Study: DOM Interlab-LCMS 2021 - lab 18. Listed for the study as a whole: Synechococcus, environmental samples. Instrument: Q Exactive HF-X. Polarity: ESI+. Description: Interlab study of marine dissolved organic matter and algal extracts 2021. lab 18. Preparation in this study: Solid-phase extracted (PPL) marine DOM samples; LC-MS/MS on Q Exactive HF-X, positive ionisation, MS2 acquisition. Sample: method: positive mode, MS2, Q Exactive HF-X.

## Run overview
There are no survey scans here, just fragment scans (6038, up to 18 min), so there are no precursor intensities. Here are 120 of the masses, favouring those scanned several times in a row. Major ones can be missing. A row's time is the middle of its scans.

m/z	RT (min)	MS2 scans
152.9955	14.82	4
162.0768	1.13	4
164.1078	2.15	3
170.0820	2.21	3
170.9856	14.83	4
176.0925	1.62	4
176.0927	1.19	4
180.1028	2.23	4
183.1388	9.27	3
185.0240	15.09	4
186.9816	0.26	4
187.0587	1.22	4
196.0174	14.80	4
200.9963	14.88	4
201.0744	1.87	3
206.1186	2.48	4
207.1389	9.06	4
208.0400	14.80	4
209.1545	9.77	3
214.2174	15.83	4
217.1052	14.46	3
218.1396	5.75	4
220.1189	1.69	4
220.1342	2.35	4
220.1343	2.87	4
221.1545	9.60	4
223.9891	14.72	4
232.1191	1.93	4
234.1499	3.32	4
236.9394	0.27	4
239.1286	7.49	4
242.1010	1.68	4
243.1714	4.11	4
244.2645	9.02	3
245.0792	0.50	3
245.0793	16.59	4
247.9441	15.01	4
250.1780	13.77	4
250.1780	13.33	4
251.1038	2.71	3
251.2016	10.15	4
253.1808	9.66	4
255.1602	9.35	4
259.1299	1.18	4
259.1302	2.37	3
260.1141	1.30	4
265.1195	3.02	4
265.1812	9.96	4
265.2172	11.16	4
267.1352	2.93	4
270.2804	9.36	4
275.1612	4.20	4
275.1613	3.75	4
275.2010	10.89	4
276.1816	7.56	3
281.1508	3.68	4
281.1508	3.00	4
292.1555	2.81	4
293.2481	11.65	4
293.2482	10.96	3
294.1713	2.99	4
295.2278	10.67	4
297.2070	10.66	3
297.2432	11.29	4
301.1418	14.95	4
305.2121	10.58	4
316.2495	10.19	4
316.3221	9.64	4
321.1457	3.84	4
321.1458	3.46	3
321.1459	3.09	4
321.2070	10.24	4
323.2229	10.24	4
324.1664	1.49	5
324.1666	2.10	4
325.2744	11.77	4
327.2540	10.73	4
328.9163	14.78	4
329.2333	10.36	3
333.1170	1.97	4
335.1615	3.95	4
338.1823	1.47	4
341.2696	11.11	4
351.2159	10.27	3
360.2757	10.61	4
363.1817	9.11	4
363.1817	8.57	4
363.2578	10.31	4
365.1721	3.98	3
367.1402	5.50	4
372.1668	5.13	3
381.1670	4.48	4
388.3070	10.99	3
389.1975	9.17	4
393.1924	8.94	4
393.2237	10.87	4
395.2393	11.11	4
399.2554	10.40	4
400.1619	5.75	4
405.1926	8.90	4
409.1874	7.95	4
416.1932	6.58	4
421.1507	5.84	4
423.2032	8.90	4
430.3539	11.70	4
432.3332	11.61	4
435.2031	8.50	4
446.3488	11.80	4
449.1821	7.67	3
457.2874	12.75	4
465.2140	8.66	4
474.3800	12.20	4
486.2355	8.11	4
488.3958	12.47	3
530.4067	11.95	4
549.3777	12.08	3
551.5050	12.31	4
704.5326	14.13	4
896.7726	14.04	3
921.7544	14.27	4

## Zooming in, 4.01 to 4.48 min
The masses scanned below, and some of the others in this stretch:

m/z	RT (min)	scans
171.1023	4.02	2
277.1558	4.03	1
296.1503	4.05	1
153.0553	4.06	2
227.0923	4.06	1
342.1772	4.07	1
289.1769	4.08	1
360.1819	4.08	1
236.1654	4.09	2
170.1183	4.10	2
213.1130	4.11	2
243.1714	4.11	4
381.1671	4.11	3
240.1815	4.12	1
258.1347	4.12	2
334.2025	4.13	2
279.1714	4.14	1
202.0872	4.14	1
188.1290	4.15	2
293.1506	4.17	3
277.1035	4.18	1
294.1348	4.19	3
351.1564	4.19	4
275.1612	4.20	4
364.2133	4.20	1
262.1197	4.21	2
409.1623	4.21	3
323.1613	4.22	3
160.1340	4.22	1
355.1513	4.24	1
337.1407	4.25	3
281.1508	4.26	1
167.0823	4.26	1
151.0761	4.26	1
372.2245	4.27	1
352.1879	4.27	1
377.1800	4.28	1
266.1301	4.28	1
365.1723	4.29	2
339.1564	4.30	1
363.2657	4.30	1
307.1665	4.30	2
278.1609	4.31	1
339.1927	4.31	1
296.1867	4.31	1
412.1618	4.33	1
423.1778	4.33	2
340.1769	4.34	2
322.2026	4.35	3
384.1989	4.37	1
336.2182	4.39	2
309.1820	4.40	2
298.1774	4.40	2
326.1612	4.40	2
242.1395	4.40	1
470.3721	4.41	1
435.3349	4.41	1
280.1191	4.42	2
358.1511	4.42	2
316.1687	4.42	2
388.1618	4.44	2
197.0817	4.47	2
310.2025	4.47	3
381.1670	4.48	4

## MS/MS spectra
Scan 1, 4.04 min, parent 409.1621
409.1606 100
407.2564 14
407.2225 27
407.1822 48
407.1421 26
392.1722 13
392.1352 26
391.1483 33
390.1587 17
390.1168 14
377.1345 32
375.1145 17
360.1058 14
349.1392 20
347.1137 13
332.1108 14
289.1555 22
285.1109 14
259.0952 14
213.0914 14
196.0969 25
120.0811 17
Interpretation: Neutral losses: NH3 to 392.1352, CH4O to 377.1345, C2H4O2 to 349.1392. By mass alone: 120.0811 C8H10N+. Often a marker: 120.0811 (phenylalanine immonium); isomers are possible. Formula: undetermined. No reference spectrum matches.

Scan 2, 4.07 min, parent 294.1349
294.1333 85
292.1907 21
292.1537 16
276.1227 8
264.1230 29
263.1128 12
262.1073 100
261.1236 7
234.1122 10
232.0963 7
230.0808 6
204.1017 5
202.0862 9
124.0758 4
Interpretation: The ion is C15H20NO5+. (p = 1.00).
Peak assignments: m/z 294.1333 C15H20NO5+ precursor; m/z 276.1227 C15H18NO4+ loss of H2O; m/z 264.1230 C14H18NO4+ loss of CH2O; m/z 262.1073 C14H16NO4+ loss of CH4O; m/z 234.1122 C13H16NO3+ loss of C2H4O2; m/z 232.0963 C13H14NO3+ loss of C2H6O2; m/z 230.0808 C13H12NO3+; m/z 204.1017 C12H14NO2+ loss of C3H6O3; m/z 202.0862 C12H12NO2+ loss of C3H8O3; m/z 124.0758 C7H10NO+

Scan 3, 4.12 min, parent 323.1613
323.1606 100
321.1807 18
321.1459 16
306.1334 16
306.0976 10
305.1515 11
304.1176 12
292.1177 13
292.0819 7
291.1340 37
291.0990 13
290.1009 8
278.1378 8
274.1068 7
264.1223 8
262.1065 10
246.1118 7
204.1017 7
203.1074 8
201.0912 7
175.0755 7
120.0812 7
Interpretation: Likely formula C16H19NO5 ([M+NH4]+, ion C16H23N2O5+). (p = 0.84).
Peak assignments: m/z 323.1606 C16H23N2O5+ precursor; m/z 306.1334 C16H20NO5+ loss of NH3; m/z 305.1515 C16H21N2O4+ loss of H2O; m/z 292.1177 C15H18NO5+ loss of CH5N; m/z 291.1340 C15H19N2O4+ loss of CH4O; m/z 278.1378 C15H20NO4+ loss of CH3NO; m/z 274.1068 C15H16NO4+; m/z 264.1223 C14H18NO4+ loss of C2H5NO; m/z 262.1065 C14H16NO4+ loss of C2H7NO; m/z 246.1118 C14H16NO3+ loss of C2H7NO2; m/z 204.1017 C12H14NO2+; m/z 203.1074 C13H15O2+; m/z 201.0912 C13H13O2+; m/z 175.0755 C11H11O2+; m/z 120.0812 C8H10N+

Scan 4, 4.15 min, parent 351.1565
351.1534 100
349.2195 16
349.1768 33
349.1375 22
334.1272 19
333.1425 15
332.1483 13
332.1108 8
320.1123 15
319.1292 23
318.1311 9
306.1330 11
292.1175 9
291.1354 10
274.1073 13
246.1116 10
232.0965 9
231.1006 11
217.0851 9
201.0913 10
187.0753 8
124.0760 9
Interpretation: Ion formula probably C17H23N2O6+. (p = 0.75).
Peak assignments: m/z 351.1534 C17H23N2O6+ precursor; m/z 334.1272 C17H20NO6+ loss of NH3; m/z 320.1123 C16H18NO6+ loss of CH5N; m/z 319.1292 C16H19N2O5+ loss of CH4O; m/z 306.1330 C16H20NO5+ loss of CH3NO; m/z 292.1175 C15H18NO5+ loss of C2H5NO; m/z 291.1354 C15H19N2O4+ loss of C2H4O2; m/z 274.1073 C15H16NO4+ loss of C2H7NO2; m/z 246.1116 C14H16NO3+; m/z 232.0965 C13H14NO3+; m/z 217.0851 C13H13O3+; m/z 201.0913 C13H13O2+; m/z 187.0753 C12H11O2+; m/z 124.0760 C7H10NO+

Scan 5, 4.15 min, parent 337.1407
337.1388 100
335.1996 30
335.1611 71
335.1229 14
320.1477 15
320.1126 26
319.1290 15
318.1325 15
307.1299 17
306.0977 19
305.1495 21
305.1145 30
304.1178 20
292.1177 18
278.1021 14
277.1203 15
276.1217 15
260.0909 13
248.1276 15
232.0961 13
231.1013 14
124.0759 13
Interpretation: Ion formula probably C16H21N2O6+. (p = 0.75).
Peak assignments: m/z 337.1388 C16H21N2O6+ precursor; m/z 320.1126 C16H18NO6+ loss of NH3; m/z 319.1290 C16H19N2O5+ loss of H2O; m/z 307.1299 C15H19N2O5+ loss of CH2O; m/z 306.0977 C15H16NO6+ loss of CH5N; m/z 305.1145 C15H17N2O5+ loss of CH4O; m/z 292.1177 C15H18NO5+ loss of CH3NO; m/z 278.1021 C14H16NO5+ loss of C2H5NO; m/z 277.1203 C14H17N2O4+ loss of C2H4O2; m/z 260.0909 C14H14NO4+ loss of C2H7NO2; m/z 248.1276 C14H18NO3+ loss of C2H3NO3; m/z 232.0961 C13H14NO3+; m/z 231.1013 C14H15O3+; m/z 124.0759 C7H10NO+

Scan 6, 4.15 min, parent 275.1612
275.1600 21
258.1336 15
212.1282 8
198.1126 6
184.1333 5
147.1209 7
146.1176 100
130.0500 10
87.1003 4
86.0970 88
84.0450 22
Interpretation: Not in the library, but it fragments like gamma-Glutamylleucine (CC(C)CC(N=C(O)CCC(N)C(=O)O)C(=O)O) offset by +14.0157 = +CH2. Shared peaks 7, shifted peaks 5. Likely C12H22N2O5, observed as [M+H]+. Reads as one more CH2 (methylated form or homolog).
Peak assignments: m/z 275.1600 C12H23N2O5+ precursor; m/z 258.1336 C12H20NO5+ loss of NH3; m/z 212.1282 C11H18NO3+ loss of CH5NO2; m/z 198.1126 C10H16NO3+ loss of C2H7NO2; m/z 184.1333 C10H18NO2+ loss of C2H5NO3; m/z 146.1176 C7H16NO2+; m/z 130.0500 C5H8NO3+; m/z 86.0970 C5H12N+; m/z 84.0450 C4H6NO+

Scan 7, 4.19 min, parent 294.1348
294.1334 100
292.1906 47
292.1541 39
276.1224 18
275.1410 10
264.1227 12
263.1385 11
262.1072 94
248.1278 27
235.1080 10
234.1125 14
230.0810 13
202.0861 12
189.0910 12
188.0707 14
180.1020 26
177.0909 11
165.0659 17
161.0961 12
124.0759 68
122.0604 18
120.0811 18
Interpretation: The ion is C15H20NO5+. (p = 1.00).
Peak assignments: m/z 294.1334 C15H20NO5+ precursor; m/z 276.1224 C15H18NO4+ loss of H2O; m/z 264.1227 C14H18NO4+ loss of CH2O; m/z 262.1072 C14H16NO4+ loss of CH4O; m/z 248.1278 C14H18NO3+ loss of CH2O2; m/z 234.1125 C13H16NO3+ loss of C2H4O2; m/z 230.0810 C13H12NO3+; m/z 202.0861 C12H12NO2+ loss of C3H8O3; m/z 189.0910 C12H13O2+; m/z 188.0707 C11H10NO2+; m/z 180.1020 C10H14NO2+; m/z 177.0909 C11H13O2+; m/z 161.0961 C11H13O+; m/z 124.0759 C7H10NO+; m/z 122.0604 C7H8NO+; m/z 120.0811 C8H10N+

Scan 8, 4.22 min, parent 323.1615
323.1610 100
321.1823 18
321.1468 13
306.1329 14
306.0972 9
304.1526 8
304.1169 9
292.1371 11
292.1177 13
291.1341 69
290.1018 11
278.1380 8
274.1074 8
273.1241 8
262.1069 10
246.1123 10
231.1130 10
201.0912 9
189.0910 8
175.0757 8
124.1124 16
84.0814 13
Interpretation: Likely formula C16H19NO5 ([M+NH4]+, ion C16H23N2O5+). (p = 0.85).
Peak assignments: m/z 323.1610 C16H23N2O5+ precursor; m/z 306.1329 C16H20NO5+ loss of NH3; m/z 292.1177 C15H18NO5+ loss of CH5N; m/z 291.1341 C15H19N2O4+ loss of CH4O; m/z 278.1380 C15H20NO4+ loss of CH3NO; m/z 274.1074 C15H16NO4+; m/z 273.1241 C15H17N2O3+; m/z 262.1069 C14H16NO4+ loss of C2H7NO; m/z 246.1123 C14H16NO3+ loss of C2H7NO2; m/z 231.1130 C13H15N2O2+ loss of C3H8O3; m/z 201.0912 C13H13O2+; m/z 189.0910 C12H13O2+; m/z 175.0757 C11H11O2+; m/z 124.1124 C8H14N+; m/z 84.0814 C5H10N+

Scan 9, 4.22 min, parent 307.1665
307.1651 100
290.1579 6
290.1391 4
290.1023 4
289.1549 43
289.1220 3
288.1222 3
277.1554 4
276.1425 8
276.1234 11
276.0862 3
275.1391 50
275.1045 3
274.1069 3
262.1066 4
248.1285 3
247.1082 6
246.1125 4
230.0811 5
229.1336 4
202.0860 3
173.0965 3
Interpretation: Likely formula C16H22N2O4 ([M+H]+, ion C16H23N2O4+). (p = 0.81).
Peak assignments: m/z 307.1651 C16H23N2O4+ precursor; m/z 290.1391 C16H20NO4+ loss of NH3; m/z 289.1549 C16H21N2O3+ loss of H2O; m/z 277.1554 C15H21N2O3+ loss of CH2O; m/z 276.1234 C15H18NO4+ loss of CH5N; m/z 275.1391 C15H19N2O3+ loss of CH4O; m/z 262.1066 C14H16NO4+ loss of C2H7N; m/z 248.1285 C14H18NO3+ loss of C2H5NO; m/z 247.1082 C13H15N2O3+ loss of C3H8O; m/z 246.1125 C14H16NO3+ loss of C2H7NO; m/z 230.0811 C13H12NO3+; m/z 229.1336 C14H17N2O+ loss of C2H6O3; m/z 202.0860 C12H12NO2+; m/z 173.0965 C12H13O+

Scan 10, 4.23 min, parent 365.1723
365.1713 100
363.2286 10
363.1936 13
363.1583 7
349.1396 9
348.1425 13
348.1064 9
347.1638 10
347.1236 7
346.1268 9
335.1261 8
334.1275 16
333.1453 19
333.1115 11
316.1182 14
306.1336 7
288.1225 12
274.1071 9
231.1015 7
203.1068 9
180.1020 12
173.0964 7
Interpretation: Likely formula C18H21NO6 ([M+NH4]+, ion C18H25N2O6+). (p = 0.94).
Peak assignments: m/z 365.1713 C18H25N2O6+ precursor; m/z 349.1396 C17H21N2O6+ loss of CH4; m/z 335.1261 C16H19N2O6+ loss of C2H6; m/z 334.1275 C17H20NO6+ loss of CH5N; m/z 333.1453 C17H21N2O5+ loss of CH4O; m/z 316.1182 C17H18NO5+; m/z 306.1336 C16H20NO5+ loss of C2H5NO; m/z 288.1225 C16H18NO4+ loss of C2H7NO2; m/z 274.1071 C15H16NO4+ loss of C3H9NO2; m/z 231.1015 C14H15O3+; m/z 203.1068 C13H15O2+; m/z 180.1020 C10H14NO2+; m/z 173.0964 C12H13O+

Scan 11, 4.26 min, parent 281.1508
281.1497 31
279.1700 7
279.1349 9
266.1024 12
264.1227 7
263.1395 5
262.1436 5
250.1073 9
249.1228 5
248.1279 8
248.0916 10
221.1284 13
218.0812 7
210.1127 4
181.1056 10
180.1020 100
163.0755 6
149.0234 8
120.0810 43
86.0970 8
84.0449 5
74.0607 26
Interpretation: Likely formula C14H20N2O4 ([M+H]+, ion C14H21N2O4+). (p = 0.93). Likely class: Carboxylic acids and derivatives.
Ranked candidates for C14H20N2O4 [M+H]+: COC(=O)C(Cc1ccccc1)NC(=O)C(N)C(C)O (in silico): 0.21; something else: 0.79
Peak assignments: m/z 281.1497 C14H21N2O4+ precursor; m/z 264.1227 C14H18NO4+ loss of NH3; m/z 263.1395 C14H19N2O3+ loss of H2O; m/z 250.1073 C13H16NO4+ loss of CH5N; m/z 249.1228 C13H17N2O3+ loss of CH4O; m/z 221.1284 C12H17N2O2+ loss of C2H4O2; m/z 218.0812 C12H12NO3+; m/z 210.1127 C11H16NO3+ loss of C3H5NO; m/z 180.1020 C10H14NO2+; m/z 163.0755 C10H11O2+; m/z 149.0234 C8H5O3+; m/z 120.0810 C8H10N+; m/z 86.0970 C5H12N+; m/z 84.0449 C4H6NO+; m/z 74.0607 C3H8NO+

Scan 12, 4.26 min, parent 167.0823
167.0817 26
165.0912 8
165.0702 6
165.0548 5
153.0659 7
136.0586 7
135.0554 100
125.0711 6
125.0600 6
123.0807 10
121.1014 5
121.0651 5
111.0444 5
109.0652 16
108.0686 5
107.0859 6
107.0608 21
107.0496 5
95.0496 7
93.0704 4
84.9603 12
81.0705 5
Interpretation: Likely formula C8H10N2O2 ([M+H]+, ion C8H11N2O2+). (p = 0.98).
Peak assignments: m/z 167.0817 C8H11N2O2+ precursor; m/z 153.0659 C7H9N2O2+ loss of CH2; m/z 135.0554 C7H7N2O+ loss of CH4O; m/z 125.0711 C6H9N2O+ loss of C2H2O; m/z 125.0600 C7H9O2+ loss of CH2N2; m/z 111.0444 C6H7O2+ loss of C2H4N2; m/z 109.0652 C7H9O+ loss of CH2N2O; m/z 107.0608 C6H7N2+ loss of C2H4O2; m/z 107.0496 C7H7O+ loss of CH4N2O; m/z 95.0496 C6H7O+ loss of C2H4N2O; m/z 93.0704 C7H9+ loss of CH2N2O2; m/z 81.0705 C6H9+ loss of C2H2N2O2

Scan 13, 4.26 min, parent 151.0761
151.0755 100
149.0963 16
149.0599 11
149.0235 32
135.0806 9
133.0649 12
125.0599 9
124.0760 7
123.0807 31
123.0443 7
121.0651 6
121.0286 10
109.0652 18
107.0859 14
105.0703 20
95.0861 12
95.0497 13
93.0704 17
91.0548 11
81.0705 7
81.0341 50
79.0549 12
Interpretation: The ion is C9H11O2+. (p = 0.98).
Peak assignments: m/z 151.0755 C9H11O2+ precursor; m/z 133.0649 C9H9O+ loss of H2O; m/z 125.0599 C7H9O2+ loss of C2H2; m/z 123.0807 C8H11O+ loss of CO; m/z 123.0443 C7H7O2+ loss of C2H4; m/z 121.0651 C8H9O+ loss of CH2O; m/z 121.0286 C7H5O2+ loss of C2H6; m/z 109.0652 C7H9O+ loss of C2H2O; m/z 107.0859 C8H11+ loss of CO2; m/z 105.0703 C8H9+ loss of CH2O2; m/z 95.0861 C7H11+ loss of C2O2; m/z 95.0497 C6H7O+ loss of C3H4O; m/z 93.0704 C7H9+ loss of C2H2O2; m/z 91.0548 C7H7+ loss of C2H4O2; m/z 81.0705 C6H9+ loss of C3H2O2; m/z 81.0341 C5H5O+ loss of C4H6O; m/z 79.0549 C6H7+ loss of C3H4O2

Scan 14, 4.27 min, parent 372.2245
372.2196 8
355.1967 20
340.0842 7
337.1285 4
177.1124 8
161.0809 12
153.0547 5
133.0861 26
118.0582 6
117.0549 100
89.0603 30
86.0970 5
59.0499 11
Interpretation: [M+NH4]+ of C15H30O9, probably COC(=O)COCCOCCOCCOCCOCCOCCO. (p = 0.70). Likely class: Carboxylic acids and derivatives.
Ranked candidates for C15H30O9 [M+NH4]+: COC(=O)COCCOCCOCCOCCOCCOCCO: 0.70; O=C(O)CCOCCOCCOCCOCCOCCOCCO: 0.05; something else: 0.25
Peak assignments: m/z 372.2196 C15H34NO9+ precursor; m/z 355.1967 C15H31O9+ loss of NH3; m/z 177.1124 C8H17O4+ (*CCOCCOCCOCCO); m/z 161.0809 C7H13O4+; m/z 153.0547 C8H9O3+; m/z 133.0861 C6H13O3+ (*CCOCCOCCO); m/z 117.0549 C5H9O3+; m/z 89.0603 C4H9O2+ (*CCOCCO); m/z 59.0499 C3H7O+

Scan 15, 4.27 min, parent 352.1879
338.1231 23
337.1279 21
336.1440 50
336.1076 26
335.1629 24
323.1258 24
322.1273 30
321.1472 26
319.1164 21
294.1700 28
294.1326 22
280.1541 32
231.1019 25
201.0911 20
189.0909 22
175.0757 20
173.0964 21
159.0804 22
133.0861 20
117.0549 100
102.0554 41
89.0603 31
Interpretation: Ion formula probably C17H26N3O5+. (p = 0.63).
Peak assignments: m/z 335.1629 C17H23N2O5+ loss of NH3; m/z 321.1472 C16H21N2O5+ loss of CH5N; m/z 294.1700 C16H24NO4+ loss of CH2N2O; m/z 294.1326 C15H20NO5+ loss of C2H6N2; m/z 280.1541 C15H22NO4+ loss of C2H4N2O; m/z 231.1019 C14H15O3+; m/z 201.0911 C13H13O2+; m/z 189.0909 C12H13O2+; m/z 175.0757 C11H11O2+; m/z 173.0964 C12H13O+; m/z 159.0804 C11H11O+; m/z 117.0549 C5H9O3+; m/z 102.0554 C4H8NO2+

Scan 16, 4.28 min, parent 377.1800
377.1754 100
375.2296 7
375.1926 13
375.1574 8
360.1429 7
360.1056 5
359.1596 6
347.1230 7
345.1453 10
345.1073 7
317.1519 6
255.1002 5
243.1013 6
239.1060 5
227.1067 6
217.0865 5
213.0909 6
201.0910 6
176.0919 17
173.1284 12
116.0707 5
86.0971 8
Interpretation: Comes out with scan 14, and together they fit one molecule, C15H30O9, as [M+NH4]+ there and [M+Na]+ here. From this scan alone: By mass alone: 116.0707 C5H10NO2+, 86.0971 C5H12N+. Often a marker: 86.0971 (leucine or isoleucine immonium); isomers are possible. Formula: undetermined. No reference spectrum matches.

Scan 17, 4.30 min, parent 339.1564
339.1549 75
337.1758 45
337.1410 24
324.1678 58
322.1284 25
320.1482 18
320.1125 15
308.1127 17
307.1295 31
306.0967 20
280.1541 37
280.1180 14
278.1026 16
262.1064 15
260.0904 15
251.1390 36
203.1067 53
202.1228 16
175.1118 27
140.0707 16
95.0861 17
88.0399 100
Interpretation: Ion formula probably C16H23N2O6+. (p = 0.56).
Peak assignments: m/z 339.1549 C16H23N2O6+ precursor; m/z 322.1284 C16H20NO6+ loss of NH3; m/z 308.1127 C15H18NO6+ loss of CH5N; m/z 307.1295 C15H19N2O5+ loss of CH4O; m/z 280.1541 C15H22NO4+ loss of CHNO2; m/z 280.1180 C14H18NO5+ loss of C2H5NO; m/z 278.1026 C14H16NO5+ loss of C2H7NO; m/z 262.1064 C14H16NO4+ loss of C2H7NO2; m/z 251.1390 C13H19N2O3+ loss of C3H4O3; m/z 203.1067 C13H15O2+; m/z 202.1228 C13H16NO+; m/z 175.1118 C12H15O+; m/z 140.0707 C7H10NO2+; m/z 95.0861 C7H11+; m/z 88.0399 C3H6NO2+

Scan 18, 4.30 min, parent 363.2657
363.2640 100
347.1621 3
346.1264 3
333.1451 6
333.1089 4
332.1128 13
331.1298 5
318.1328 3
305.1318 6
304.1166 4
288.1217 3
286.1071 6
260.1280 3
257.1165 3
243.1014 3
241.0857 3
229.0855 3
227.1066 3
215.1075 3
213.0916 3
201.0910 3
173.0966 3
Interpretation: Reads as calcium adduct ion (CaC15H39N4O3+). (p = 0.52)

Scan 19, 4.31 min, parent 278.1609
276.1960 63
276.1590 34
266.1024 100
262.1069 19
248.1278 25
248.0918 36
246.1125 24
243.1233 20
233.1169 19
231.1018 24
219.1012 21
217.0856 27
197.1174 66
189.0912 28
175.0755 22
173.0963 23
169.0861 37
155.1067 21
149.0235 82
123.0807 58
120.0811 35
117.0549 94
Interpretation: Ion formula probably C12H24NO6+. The call may need more than this one scan.

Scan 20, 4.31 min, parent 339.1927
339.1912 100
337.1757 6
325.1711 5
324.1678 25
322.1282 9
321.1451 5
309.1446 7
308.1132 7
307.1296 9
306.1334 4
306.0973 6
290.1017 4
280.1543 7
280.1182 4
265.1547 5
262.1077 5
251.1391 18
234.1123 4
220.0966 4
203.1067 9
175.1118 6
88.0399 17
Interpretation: Neutral losses: C3H9N to 280.1182. By mass alone: 88.0399 C3H6NO2+. Formula candidates: C17H27N2O5+, score 0.21. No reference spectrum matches.

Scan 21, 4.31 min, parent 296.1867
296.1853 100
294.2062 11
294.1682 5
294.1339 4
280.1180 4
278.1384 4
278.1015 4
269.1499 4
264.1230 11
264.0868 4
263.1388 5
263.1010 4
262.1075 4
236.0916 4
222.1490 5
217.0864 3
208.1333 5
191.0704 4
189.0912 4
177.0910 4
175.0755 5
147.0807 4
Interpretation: Ion formula probably C16H26NO4+.

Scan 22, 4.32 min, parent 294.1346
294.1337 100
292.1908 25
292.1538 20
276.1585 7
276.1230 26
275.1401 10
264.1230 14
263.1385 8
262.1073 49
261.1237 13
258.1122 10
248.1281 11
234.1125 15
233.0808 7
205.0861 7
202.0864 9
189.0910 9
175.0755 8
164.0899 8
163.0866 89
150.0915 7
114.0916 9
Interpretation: The ion is C15H20NO5+.

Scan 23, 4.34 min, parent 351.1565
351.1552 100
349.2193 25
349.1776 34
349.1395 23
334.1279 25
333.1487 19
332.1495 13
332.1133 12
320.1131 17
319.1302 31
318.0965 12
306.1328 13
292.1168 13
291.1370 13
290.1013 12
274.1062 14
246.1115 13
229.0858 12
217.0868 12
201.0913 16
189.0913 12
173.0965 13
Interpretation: Ion formula probably C17H23N2O6+. (p = 0.88).
Peak assignments: m/z 351.1552 C17H23N2O6+ precursor; m/z 334.1279 C17H20NO6+ loss of NH3; m/z 320.1131 C16H18NO6+ loss of CH5N; m/z 319.1302 C16H19N2O5+ loss of CH4O; m/z 306.1328 C16H20NO5+ loss of CH3NO; m/z 292.1168 C15H18NO5+ loss of C2H5NO; m/z 290.1013 C15H16NO5+ loss of C2H7NO; m/z 246.1115 C14H16NO3+; m/z 229.0858 C14H13O3+; m/z 217.0868 C13H13O3+; m/z 201.0913 C13H13O2+; m/z 189.0913 C12H13O2+; m/z 173.0965 C12H13O+

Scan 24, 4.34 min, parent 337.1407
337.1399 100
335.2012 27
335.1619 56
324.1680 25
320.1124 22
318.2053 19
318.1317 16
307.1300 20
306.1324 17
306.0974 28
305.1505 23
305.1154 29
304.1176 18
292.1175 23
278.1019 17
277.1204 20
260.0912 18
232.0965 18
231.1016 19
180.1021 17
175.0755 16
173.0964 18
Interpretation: Ion formula probably C16H21N2O6+. (p = 0.75).
Peak assignments: m/z 337.1399 C16H21N2O6+ precursor; m/z 320.1124 C16H18NO6+ loss of NH3; m/z 307.1300 C15H19N2O5+ loss of CH2O; m/z 306.0974 C15H16NO6+ loss of CH5N; m/z 305.1154 C15H17N2O5+ loss of CH4O; m/z 292.1175 C15H18NO5+ loss of CH3NO; m/z 278.1019 C14H16NO5+ loss of C2H5NO; m/z 277.1204 C14H17N2O4+ loss of C2H4O2; m/z 260.0912 C14H14NO4+ loss of C2H7NO2; m/z 232.0965 C13H14NO3+; m/z 231.1016 C14H15O3+; m/z 180.1021 C10H14NO2+; m/z 175.0755 C11H11O2+; m/z 173.0964 C12H13O+

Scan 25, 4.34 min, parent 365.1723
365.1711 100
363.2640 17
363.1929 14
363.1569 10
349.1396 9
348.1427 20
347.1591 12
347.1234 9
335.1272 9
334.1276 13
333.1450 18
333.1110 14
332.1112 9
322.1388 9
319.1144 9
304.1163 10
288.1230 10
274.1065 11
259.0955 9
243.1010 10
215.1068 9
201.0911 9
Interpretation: Likely metal adduct ion. (p = 0.52)

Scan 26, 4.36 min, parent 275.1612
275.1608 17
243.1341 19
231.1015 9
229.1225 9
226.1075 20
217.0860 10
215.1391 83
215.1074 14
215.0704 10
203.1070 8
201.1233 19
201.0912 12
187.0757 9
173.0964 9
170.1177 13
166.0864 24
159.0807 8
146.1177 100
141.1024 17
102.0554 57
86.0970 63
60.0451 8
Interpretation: Likely formula C12H22N2O5 ([M+H]+, ion C12H23N2O5+). (p = 0.97). Likely class: Carboxylic acids and derivatives.
Peak assignments: m/z 275.1608 C12H23N2O5+ precursor; m/z 243.1341 C11H19N2O4+ loss of CH4O; m/z 226.1075 C11H16NO4+; m/z 215.1391 C10H19N2O3+ loss of C2H4O2; m/z 201.1233 C9H17N2O3+ loss of C3H6O2; m/z 170.1177 C9H16NO2+; m/z 166.0864 C9H12NO2+; m/z 159.0807 C11H11O+; m/z 146.1177 C7H16NO2+; m/z 141.1024 C7H13N2O+; m/z 102.0554 C4H8NO2+; m/z 86.0970 C5H12N+; m/z 60.0451 C2H6NO+

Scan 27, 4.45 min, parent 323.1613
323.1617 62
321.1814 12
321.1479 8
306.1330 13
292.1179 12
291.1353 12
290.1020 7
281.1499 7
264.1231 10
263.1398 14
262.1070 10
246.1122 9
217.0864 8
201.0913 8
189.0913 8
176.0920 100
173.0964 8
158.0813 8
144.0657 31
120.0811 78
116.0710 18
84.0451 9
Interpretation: [M+H]+ of C16H22N2O5; a weak lead is COC(=O)CCC(NC(=O)C(N)Cc1ccccc1)C(=O)OC or something close to it. (p = 0.67). Likely class: Carboxylic acids and derivatives.
Peak assignments: m/z 323.1617 C16H23N2O5+ precursor; m/z 306.1330 C16H20NO5+ loss of NH3; m/z 292.1179 C15H18NO5+ loss of CH5N; m/z 291.1353 C15H19N2O4+ loss of CH4O; m/z 281.1499 C14H21N2O4+ loss of C2H2O; m/z 264.1231 C14H18NO4+ loss of C2H5NO; m/z 263.1398 C14H19N2O3+ loss of C2H4O2; m/z 262.1070 C14H16NO4+ loss of C2H7NO; m/z 246.1122 C14H16NO3+ loss of C2H7NO2; m/z 217.0864 C13H13O3+; m/z 201.0913 C13H13O2+; m/z 189.0913 C12H13O2+; m/z 176.0920 C7H14NO4+; m/z 173.0964 C12H13O+; m/z 158.0813 C7H12NO3+; m/z 144.0657 C6H10NO3+; m/z 120.0811 C8H10N+; m/z 116.0710 C5H10NO2+; m/z 84.0451 C4H6NO+

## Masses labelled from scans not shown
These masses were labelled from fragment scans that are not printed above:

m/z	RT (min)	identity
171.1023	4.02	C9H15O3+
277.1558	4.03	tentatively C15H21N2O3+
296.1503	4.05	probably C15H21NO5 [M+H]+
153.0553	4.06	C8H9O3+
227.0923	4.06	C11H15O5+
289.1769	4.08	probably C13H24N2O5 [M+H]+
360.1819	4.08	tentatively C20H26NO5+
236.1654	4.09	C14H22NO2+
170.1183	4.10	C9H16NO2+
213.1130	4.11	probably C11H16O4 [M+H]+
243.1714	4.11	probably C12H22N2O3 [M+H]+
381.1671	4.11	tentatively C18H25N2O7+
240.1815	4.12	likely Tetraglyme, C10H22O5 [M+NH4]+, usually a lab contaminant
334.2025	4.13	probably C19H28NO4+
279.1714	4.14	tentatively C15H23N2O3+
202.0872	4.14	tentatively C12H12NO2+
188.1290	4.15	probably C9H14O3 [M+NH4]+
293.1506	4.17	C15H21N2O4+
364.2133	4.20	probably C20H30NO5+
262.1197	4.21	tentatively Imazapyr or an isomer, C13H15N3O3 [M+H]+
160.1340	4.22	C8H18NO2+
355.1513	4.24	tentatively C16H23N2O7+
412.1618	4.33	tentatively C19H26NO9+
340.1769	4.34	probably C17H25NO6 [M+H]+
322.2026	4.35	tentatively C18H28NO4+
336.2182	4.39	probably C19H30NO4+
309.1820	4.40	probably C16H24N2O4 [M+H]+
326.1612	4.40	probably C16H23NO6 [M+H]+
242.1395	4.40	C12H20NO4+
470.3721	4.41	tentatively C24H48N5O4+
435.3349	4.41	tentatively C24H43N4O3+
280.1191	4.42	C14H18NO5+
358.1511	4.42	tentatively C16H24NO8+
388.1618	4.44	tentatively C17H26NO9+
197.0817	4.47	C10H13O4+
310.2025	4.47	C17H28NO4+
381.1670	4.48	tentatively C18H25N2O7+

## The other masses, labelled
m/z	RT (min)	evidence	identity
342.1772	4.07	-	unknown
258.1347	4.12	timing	probably [M+H-NH3]+ of the molecule that gives 275.1612 (C12H22N2O5)
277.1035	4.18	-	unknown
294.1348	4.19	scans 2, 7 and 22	C15H20NO5+
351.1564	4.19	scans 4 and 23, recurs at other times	tentatively C17H23N2O6+ (perhaps background, or a peak's tail)
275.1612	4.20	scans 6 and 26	probably C12H22N2O5 [M+H]+
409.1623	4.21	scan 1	unknown
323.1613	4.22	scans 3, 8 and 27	tentatively COC(=O)CCC(NC(=O)C(N)Cc1ccccc1)C(=O)OC or an isomer, C16H22N2O5 [M+H]+
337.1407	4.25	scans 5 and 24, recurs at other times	tentatively C16H21N2O6+ (perhaps background, or a peak's tail)
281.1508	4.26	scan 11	probably C14H20N2O4 [M+H]+
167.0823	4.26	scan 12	probably C8H10N2O2 [M+H]+
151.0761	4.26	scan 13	C9H11O2+
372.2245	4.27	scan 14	likely COC(=O)COCCOCCOCCOCCOCCOCCO, C15H30O9 [M+NH4]+, usually a lab contaminant
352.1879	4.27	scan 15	tentatively C17H26N3O5+
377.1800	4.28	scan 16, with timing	probably [M+Na]+ of the molecule that gives 372.2245 (likely COC(=O)COCCOCCOCCOCCOCCOCCO), usually a lab contaminant
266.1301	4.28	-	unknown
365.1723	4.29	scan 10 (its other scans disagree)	probably C18H21NO6 [M+NH4]+
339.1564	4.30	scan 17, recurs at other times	tentatively C16H23N2O6+ (perhaps background, or a peak's tail)
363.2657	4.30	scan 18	probably a calcium adduct ion
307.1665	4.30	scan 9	probably C16H22N2O4 [M+H]+
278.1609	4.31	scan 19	tentatively C12H24NO6+
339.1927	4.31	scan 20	unknown
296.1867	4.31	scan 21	tentatively C16H26NO4+
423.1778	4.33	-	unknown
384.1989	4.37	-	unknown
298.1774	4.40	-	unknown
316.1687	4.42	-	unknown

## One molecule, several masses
- At 4.20 min, 2 masses probably come from one molecule, C12H22N2O5: 275.1612 [M+H]+ and 258.1347 [M+H-NH3]+.
- At 4.27 min, 2 masses probably come from one molecule, likely COC(=O)COCCOCCOCCOCCOCCOCCO (C15H30O9), usually a lab contaminant: 372.2245 [M+NH4]+ and 377.1800 [M+Na]+.